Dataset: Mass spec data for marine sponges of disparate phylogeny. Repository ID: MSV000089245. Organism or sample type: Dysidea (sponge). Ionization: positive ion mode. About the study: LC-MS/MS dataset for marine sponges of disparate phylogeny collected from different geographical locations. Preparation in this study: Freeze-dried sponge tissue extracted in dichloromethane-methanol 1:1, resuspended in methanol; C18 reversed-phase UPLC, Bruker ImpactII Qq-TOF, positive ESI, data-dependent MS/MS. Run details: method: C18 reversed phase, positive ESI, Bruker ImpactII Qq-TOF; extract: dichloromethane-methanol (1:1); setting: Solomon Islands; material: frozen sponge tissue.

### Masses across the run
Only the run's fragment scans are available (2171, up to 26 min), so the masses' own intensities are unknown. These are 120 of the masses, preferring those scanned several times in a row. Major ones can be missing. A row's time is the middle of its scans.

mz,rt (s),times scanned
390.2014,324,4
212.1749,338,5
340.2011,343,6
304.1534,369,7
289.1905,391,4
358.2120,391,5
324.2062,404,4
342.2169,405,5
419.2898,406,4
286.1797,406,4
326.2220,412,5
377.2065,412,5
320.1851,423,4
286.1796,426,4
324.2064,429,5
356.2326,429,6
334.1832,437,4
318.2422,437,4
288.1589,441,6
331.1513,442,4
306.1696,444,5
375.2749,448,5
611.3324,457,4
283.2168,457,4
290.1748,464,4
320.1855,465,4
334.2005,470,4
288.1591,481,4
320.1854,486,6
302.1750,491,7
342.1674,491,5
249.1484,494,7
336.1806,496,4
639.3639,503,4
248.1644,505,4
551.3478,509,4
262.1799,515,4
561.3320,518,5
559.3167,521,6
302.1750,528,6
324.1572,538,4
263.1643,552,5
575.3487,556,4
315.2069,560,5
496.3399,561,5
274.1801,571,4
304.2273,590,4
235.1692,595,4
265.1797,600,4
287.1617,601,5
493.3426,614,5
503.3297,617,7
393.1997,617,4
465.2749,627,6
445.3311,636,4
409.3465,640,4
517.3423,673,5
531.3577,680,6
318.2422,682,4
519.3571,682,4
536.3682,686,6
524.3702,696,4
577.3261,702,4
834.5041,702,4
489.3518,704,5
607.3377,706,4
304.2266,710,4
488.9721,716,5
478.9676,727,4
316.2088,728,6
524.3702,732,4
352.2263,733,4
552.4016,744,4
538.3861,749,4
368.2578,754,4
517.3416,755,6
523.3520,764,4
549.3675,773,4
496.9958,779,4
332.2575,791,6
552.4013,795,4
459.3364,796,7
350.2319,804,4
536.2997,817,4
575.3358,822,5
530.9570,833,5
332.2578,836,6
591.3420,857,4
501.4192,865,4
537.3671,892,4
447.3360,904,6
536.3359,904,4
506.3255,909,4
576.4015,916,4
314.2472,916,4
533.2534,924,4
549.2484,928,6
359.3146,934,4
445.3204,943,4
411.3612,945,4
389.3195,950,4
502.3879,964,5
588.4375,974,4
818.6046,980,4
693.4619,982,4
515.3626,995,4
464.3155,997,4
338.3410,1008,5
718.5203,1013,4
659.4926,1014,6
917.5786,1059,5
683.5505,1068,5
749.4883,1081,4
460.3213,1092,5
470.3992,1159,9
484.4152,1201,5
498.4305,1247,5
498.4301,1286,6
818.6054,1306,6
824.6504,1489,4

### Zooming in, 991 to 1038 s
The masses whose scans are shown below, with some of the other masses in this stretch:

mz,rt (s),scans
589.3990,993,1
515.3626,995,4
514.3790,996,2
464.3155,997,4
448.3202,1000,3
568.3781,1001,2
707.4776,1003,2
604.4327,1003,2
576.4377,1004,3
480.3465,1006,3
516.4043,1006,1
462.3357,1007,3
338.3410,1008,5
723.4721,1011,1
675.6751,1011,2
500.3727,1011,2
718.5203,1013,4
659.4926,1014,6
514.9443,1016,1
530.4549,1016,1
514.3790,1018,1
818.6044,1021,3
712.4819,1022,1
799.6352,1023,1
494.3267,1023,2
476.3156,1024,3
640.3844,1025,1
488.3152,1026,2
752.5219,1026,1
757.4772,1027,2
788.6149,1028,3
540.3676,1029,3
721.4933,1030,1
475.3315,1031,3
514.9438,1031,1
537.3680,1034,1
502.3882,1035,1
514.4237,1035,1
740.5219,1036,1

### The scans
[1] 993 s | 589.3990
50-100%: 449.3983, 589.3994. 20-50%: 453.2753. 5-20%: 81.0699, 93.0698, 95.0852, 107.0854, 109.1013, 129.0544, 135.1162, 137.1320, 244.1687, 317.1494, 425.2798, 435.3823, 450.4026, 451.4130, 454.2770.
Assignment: By mass alone: 137.1320 C10H17+, 129.0544 C6H9O3+, 109.1013 C8H13+, 107.0854 C8H11+, 95.0852 C7H11+, 93.0698 C7H9+, 81.0699 C6H9+.

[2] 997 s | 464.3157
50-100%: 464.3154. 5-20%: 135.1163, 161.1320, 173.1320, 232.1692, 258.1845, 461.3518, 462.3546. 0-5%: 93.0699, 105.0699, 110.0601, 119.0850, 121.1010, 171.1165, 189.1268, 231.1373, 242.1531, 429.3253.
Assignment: Likely formula C30H41NO3 ([M+H]+, ion C30H42NO3+).
Peak formulas, by exact mass:
93.0699 C7H9+
105.0699 C8H9+
110.0601 C6H8NO+
119.0850 C9H11+
161.1320 C12H17+
171.1165 C13H15+
173.1320 C13H17+
189.1268 C13H17O+
231.1373 C15H19O2+
232.1692 C15H22NO+
242.1531 C16H20NO+
258.1845 C17H24NO+
464.3154 C30H42NO3+ (precursor)

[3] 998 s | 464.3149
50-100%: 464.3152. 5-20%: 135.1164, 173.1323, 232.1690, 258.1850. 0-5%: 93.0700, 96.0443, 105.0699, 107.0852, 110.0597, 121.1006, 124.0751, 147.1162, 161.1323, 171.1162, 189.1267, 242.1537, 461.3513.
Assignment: The ion is C30H42NO3+.
Peak formulas, by exact mass:
93.0700 C7H9+
96.0443 C5H6NO+
105.0699 C8H9+
107.0852 C8H11+
110.0597 C6H8NO+
124.0751 C7H10NO+
147.1162 C11H15+
161.1323 C12H17+
171.1162 C13H15+
173.1323 C13H17+
189.1267 C13H17O+
232.1690 C15H22NO+
242.1537 C16H20NO+
258.1850 C17H24NO+
464.3152 C30H42NO3+ (precursor)

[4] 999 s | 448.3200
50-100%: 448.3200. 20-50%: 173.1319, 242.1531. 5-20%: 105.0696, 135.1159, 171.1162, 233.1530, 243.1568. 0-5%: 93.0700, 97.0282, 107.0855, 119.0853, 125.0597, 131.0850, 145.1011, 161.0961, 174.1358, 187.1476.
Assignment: Tentative formulas, best first: C30H42NO2+, score 0.69. Assuming C30H42NO2+: assigned ions: 242.1531 C16H20NO+, 233.1530 C15H21O2+, 187.1476 C14H19+, 173.1319 C13H17+, 171.1162 C13H15+, 161.0961 C11H13O+, 145.1011 C11H13+, 131.0850 C10H11+, 125.0597 C7H9O2+, 119.0853 C9H11+, 107.0855 C8H11+, 105.0696 C8H9+, 97.0282 C5H5O2+, 93.0700 C7H9+.

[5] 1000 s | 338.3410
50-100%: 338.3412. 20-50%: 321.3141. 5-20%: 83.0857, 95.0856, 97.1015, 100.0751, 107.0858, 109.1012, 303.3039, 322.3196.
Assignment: Likely formula C22H43NO ([M+H]+, ion C22H44NO+).
Peak formulas, by exact mass:
83.0857 C6H11+
95.0856 C7H11+
97.1015 C7H13+
100.0751 C5H10NO+
107.0858 C8H11+
109.1012 C8H13+
303.3039 C22H39+ (H2O + NH3 lost)
321.3141 C22H41O+ (NH3 lost)
338.3412 C22H44NO+ (precursor)

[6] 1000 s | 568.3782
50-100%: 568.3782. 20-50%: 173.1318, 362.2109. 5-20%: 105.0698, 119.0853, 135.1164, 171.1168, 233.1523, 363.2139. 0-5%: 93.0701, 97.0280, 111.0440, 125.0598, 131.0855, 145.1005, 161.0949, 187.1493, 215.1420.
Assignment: By mass alone: 173.1318 C13H17+, 171.1168 C13H15+, 145.1005 C11H13+, 131.0855 C10H11+, 125.0598 C7H9O2+, 119.0853 C9H11+, 111.0440 C6H7O2+, 105.0698 C8H9+, 93.0701 C7H9+.

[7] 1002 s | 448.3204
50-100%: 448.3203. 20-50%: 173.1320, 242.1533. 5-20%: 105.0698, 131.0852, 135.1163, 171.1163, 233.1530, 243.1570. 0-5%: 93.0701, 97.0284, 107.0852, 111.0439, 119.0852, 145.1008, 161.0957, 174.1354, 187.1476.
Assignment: Tentative formulas, best first: C30H42NO2+, score 0.85. Assuming C30H42NO2+: fragment formulas: 242.1533 C16H20NO+, 233.1530 C15H21O2+, 187.1476 C14H19+, 173.1320 C13H17+, 171.1163 C13H15+, 161.0957 C11H13O+, 145.1008 C11H13+, 131.0852 C10H11+, 119.0852 C9H11+, 111.0439 C6H7O2+, 107.0852 C8H11+, 105.0698 C8H9+, 97.0284 C5H5O2+, 93.0701 C7H9+.

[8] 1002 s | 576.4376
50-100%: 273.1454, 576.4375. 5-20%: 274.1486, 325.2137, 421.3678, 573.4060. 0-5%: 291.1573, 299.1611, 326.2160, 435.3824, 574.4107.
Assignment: Tentative formulas, best first: C31H63NO6P+, score 0.70. If right, neutral C31H62NO6P, [M+H]+. Assuming C31H63NO6P+: assigned ions: 435.3824 C28H51O3+, 421.3678 C27H49O3+, 325.2137 C15H34O5P+, 299.1611 C12H28O6P+, 273.1454 C10H26O6P+.

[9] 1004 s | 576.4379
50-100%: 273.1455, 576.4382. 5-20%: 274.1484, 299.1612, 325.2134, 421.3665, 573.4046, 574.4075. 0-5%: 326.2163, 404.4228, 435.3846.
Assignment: Tentative formulas, best first: C31H63NO6P+, score 0.70. If right, neutral C31H62NO6P, [M+H]+. Assuming C31H63NO6P+: assigned ions: 435.3846 C28H51O3+, 421.3665 C27H49O3+, 325.2134 C15H34O5P+, 299.1612 C12H28O6P+, 273.1455 C10H26O6P+.

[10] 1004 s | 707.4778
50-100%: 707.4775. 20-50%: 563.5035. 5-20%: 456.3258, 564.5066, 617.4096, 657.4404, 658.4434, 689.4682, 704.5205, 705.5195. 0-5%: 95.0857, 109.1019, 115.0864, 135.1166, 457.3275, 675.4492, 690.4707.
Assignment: Losses from the precursor: H2O to 689.4682. By mass alone: 115.0864 C5H11N2O+, 95.0857 C7H11+.

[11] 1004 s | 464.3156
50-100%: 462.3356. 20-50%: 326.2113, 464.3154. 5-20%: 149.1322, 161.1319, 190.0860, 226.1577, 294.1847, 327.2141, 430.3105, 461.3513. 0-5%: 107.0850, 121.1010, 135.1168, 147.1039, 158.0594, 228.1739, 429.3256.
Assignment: The ion is C30H42NO3+. A better scan would help confirm this. Some main peaks are unassigned, so the spectrum may be mixed.

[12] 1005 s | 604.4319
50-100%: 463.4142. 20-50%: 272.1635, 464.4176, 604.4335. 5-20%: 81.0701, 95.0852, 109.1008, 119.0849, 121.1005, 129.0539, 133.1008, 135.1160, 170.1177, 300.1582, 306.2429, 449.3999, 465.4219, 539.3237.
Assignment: Tentative composition C32H63NO7P+.
Peak formulas, by exact mass:
81.0701 C6H9+
95.0852 C7H11+
109.1008 C8H13+
119.0849 C9H11+
129.0539 C6H9O3+
133.1008 C10H13+
170.1177 C9H16NO2+
272.1635 C17H22NO2+
306.2429 C19H32NO2+
449.3999 C29H53O3+
463.4142 C30H55O3+
604.4335 C32H63NO7P+ (precursor)

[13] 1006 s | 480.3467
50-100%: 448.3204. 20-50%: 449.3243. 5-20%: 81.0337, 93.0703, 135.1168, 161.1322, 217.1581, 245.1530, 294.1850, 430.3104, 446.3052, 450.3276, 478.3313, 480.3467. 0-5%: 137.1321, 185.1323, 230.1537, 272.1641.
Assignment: Likely formula C31H45NO3 ([M+H]+, ion C31H46NO3+).
Peak formulas, by exact mass:
81.0337 C5H5O+
93.0703 C7H9+
137.1321 C10H17+
161.1322 C12H17+
185.1323 C14H17+
217.1581 C15H21O+
230.1537 C15H20NO+
245.1530 C16H21O2+
272.1641 C17H22NO2+
294.1850 C20H24NO+
430.3104 C30H40NO+
446.3052 C30H40NO2+
448.3204 C30H42NO2+ (CH4O lost)
480.3467 C31H46NO3+ (precursor)

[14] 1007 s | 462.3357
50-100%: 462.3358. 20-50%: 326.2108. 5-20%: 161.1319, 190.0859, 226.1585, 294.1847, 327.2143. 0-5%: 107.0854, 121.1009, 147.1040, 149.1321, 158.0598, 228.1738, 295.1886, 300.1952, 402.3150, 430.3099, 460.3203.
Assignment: Likely formula C31H43NO2 ([M+H]+, ion C31H44NO2+).
Peak formulas, by exact mass:
107.0854 C8H11+
149.1321 C11H17+
158.0598 C10H8NO+
161.1319 C12H17+
190.0859 C11H12NO2+
226.1585 C16H20N+
228.1738 C16H22N+
294.1847 C20H24NO+
300.1952 C19H26NO2+
326.2108 C21H28NO2+
402.3150 C29H40N+ (C2H4O2 lost)
430.3099 C30H40NO+ (CH4O lost)
462.3358 C31H44NO2+ (precursor)

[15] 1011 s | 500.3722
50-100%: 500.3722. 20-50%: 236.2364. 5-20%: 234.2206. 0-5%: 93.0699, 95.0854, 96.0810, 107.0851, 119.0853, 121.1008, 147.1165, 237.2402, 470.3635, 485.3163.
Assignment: Tentative composition C31H50NO4+.
Peak formulas, by exact mass:
93.0699 C7H9+
95.0854 C7H11+
96.0810 C6H10N+
107.0851 C8H11+
119.0853 C9H11+
147.1165 C11H15+
234.2206 C16H28N+
236.2364 C16H30N+
470.3635 C30H48NO3+ (CH2O lost)
500.3722 C31H50NO4+ (precursor)

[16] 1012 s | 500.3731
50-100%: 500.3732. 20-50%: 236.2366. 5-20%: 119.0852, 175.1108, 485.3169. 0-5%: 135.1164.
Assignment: Tentative composition C31H50NO4+.
Peak formulas, by exact mass:
119.0852 C9H11+
175.1108 C12H15O+
236.2366 C16H30N+
500.3732 C31H50NO4+ (precursor)

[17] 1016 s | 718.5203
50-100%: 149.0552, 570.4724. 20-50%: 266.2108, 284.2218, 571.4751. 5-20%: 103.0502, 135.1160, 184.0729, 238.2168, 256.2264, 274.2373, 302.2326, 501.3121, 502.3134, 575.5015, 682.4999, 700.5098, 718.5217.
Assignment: By mass alone: 103.0502 C3H7N2O2+.

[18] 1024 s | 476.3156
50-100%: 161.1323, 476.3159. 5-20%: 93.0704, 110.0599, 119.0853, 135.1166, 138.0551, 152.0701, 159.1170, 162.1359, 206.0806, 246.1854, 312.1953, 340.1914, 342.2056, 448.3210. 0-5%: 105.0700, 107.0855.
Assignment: Tentative composition C31H42NO3+.
Peak formulas, by exact mass:
93.0704 C7H9+
105.0700 C8H9+
107.0855 C8H11+
110.0599 C6H8NO+
119.0853 C9H11+
138.0551 C7H8NO2+
152.0701 C8H10NO2+
159.1170 C12H15+
161.1323 C12H17+
206.0806 C11H12NO3+
246.1854 C16H24NO+
312.1953 C20H26NO2+
340.1914 C21H26NO3+
342.2056 C21H28NO3+
448.3210 C30H42NO2+ (CO lost)
476.3159 C31H42NO3+ (precursor)

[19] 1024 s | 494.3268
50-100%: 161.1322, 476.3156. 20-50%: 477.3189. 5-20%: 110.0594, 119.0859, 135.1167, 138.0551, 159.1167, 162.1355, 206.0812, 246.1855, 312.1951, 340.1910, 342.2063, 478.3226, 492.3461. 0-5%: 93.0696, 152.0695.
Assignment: By mass alone: 161.1322 C12H17+, 159.1167 C12H15+, 138.0551 C7H8NO2+, 119.0859 C9H11+.

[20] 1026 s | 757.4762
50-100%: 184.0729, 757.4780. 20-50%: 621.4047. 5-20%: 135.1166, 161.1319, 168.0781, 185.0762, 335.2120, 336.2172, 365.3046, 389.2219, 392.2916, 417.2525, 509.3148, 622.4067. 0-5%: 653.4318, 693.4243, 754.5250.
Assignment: Tentative formulas, best first: C46H65N2O7+, score 0.09. By mass alone: 161.1319 C12H17+.

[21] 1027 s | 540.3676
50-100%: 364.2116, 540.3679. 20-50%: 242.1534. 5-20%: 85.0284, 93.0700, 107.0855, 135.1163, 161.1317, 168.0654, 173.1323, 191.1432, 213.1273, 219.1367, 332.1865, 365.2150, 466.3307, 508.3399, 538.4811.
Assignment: Tentative composition C33H50NO5+.
Peak formulas, by exact mass:
85.0284 C4H5O2+
93.0700 C7H9+
107.0855 C8H11+
161.1317 C12H17+
168.0654 C8H10NO3+
173.1323 C13H17+
191.1432 C13H19O+
213.1273 C15H17O+
242.1534 C16H20NO+
332.1865 C19H26NO4+
364.2116 C20H30NO5+
466.3307 C30H44NO3+ (C3H6O2 lost)
508.3399 C32H46NO4+ (CH4O lost)
540.3679 C33H50NO5+ (precursor)

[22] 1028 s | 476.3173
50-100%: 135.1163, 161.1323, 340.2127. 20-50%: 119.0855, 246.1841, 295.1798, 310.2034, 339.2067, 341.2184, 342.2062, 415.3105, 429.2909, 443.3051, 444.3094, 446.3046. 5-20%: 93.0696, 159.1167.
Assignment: By mass alone: 161.1323 C12H17+, 159.1167 C12H15+, 119.0855 C9H11+, 93.0696 C7H9+.

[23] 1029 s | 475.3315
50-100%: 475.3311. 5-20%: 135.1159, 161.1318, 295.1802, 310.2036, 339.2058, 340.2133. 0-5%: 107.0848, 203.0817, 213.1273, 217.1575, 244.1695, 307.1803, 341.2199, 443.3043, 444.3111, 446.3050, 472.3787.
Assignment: Tentative composition C31H43N2O2+.
Peak formulas, by exact mass:
107.0848 C8H11+
161.1318 C12H17+
203.0817 C11H11N2O2+
213.1273 C15H17O+
244.1695 C16H22NO+
295.1802 C19H23N2O+
307.1803 C20H23N2O+
310.2036 C20H26N2O+•
339.2058 C21H27N2O2+
340.2133 C21H28N2O2+•
443.3043 C30H39N2O+ (CH4O lost)
446.3050 C30H40NO2+ (CH3N lost)
475.3311 C31H43N2O2+ (precursor)

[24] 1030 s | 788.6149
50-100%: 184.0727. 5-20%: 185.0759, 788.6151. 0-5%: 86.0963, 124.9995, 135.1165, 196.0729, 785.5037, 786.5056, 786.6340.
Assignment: [M+H]+ of PC 36:1, C44H86NO8P (rule-based lipid annotation). Only the total of carbons and double bonds is known.
Peak formulas, by exact mass:
184.0727 C5H15NO4P+
788.6151 C44H87NO8P+ (precursor)

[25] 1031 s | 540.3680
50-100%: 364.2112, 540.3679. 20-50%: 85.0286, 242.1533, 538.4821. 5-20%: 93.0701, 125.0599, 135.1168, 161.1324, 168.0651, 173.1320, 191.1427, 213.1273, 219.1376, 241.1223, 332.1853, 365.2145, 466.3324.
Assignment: Tentative composition C33H50NO5+.
Peak formulas, by exact mass:
85.0286 C4H5O2+
93.0701 C7H9+
125.0599 C7H9O2+
161.1324 C12H17+
168.0651 C8H10NO3+
173.1320 C13H17+
191.1427 C13H19O+
213.1273 C15H17O+
219.1376 C14H19O2+
241.1223 C16H17O2+
242.1533 C16H20NO+
332.1853 C19H26NO4+
364.2112 C20H30NO5+
466.3324 C30H44NO3+ (C3H6O2 lost)
540.3679 C33H50NO5+ (precursor)

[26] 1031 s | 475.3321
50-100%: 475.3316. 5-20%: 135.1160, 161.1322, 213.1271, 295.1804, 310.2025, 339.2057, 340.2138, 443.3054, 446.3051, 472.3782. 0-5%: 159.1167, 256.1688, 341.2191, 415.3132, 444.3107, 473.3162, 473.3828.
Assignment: Tentative composition C31H43N2O2+.
Peak formulas, by exact mass:
159.1167 C12H15+
161.1322 C12H17+
213.1271 C15H17O+
256.1688 C17H22NO+
295.1804 C19H23N2O+
339.2057 C21H27N2O2+
340.2138 C21H28N2O2+•
443.3054 C30H39N2O+ (CH4O lost)
446.3051 C30H40NO2+ (CH3N lost)
475.3316 C31H43N2O2+ (precursor)

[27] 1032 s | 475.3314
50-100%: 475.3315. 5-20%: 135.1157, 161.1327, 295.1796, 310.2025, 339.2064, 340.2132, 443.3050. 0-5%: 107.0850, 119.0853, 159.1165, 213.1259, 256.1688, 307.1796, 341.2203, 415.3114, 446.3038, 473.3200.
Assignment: Tentative composition C31H43N2O2+.
Peak formulas, by exact mass:
107.0850 C8H11+
119.0853 C9H11+
159.1165 C12H15+
161.1327 C12H17+
256.1688 C17H22NO+
295.1796 C19H23N2O+
307.1796 C20H23N2O+
339.2064 C21H27N2O2+
340.2132 C21H28N2O2+•
415.3114 C29H39N2+ (C2H4O2 lost)
443.3050 C30H39N2O+ (CH4O lost)
446.3038 C30H40NO2+ (CH3N lost)
475.3315 C31H43N2O2+ (precursor)

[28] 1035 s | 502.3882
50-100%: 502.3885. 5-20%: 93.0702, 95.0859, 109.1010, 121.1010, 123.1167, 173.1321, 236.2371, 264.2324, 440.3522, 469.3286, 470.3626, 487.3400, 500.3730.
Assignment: The ion is C31H52NO4+.
Peak formulas, by exact mass:
93.0702 C7H9+
95.0859 C7H11+
109.1010 C8H13+
123.1167 C9H15+
173.1321 C13H17+
236.2371 C16H30N+
264.2324 C17H30NO+
440.3522 C29H46NO2+ (C2H6O2 lost)
470.3626 C30H48NO3+ (CH4O lost)
502.3885 C31H52NO4+ (precursor)

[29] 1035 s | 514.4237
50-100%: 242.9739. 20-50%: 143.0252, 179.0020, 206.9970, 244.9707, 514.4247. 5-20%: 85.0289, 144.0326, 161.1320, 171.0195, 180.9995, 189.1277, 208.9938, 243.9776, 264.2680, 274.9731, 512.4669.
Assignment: By mass alone: 161.1320 C12H17+, 85.0289 C4H5O2+.

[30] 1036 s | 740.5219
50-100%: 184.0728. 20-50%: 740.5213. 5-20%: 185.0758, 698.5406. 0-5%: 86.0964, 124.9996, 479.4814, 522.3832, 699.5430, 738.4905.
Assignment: The ion is C41H75NO8P+.
Peak formulas, by exact mass:
184.0728 C5H15NO4P+
740.5213 C41H75NO8P+ (precursor)

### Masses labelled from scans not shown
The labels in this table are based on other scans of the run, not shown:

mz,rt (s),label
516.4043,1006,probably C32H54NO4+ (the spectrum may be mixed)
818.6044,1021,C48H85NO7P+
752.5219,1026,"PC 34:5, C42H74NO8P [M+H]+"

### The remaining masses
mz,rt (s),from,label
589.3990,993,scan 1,not assigned
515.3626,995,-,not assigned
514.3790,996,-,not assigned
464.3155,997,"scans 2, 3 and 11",probably C30H41NO3 [M+H]+
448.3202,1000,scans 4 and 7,not assigned
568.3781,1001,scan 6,not assigned
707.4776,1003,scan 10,not assigned
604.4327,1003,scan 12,tentatively C32H63NO7P+
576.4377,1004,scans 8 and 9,not assigned
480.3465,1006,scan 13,probably C31H45NO3 [M+H]+
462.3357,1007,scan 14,probably C31H43NO2 [M+H]+
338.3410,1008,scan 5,probably C22H43NO [M+H]+
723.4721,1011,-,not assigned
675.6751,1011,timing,probably [2M+H]+ of the molecule that gives 338.3410 (C22H43NO)
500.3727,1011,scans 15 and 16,tentatively C31H50NO4+
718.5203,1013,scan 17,not assigned
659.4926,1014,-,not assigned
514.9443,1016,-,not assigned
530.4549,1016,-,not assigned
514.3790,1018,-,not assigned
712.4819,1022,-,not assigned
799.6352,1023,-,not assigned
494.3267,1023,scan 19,not assigned
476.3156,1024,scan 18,tentatively C31H42NO3+
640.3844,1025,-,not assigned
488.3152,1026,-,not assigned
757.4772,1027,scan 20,not assigned
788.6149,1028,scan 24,"PC 36:1, C44H86NO8P [M+H]+"
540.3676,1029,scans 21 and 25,tentatively C33H50NO5+
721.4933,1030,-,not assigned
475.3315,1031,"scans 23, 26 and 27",tentatively C31H43N2O2+
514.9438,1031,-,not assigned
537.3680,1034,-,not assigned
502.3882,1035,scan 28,C31H52NO4+
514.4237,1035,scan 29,not assigned
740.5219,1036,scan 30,C41H75NO8P+

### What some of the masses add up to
- At 1008 s, 2 masses probably come from one molecule, C22H43NO: 338.3410 [M+H]+ and 675.6751 [2M+H]+.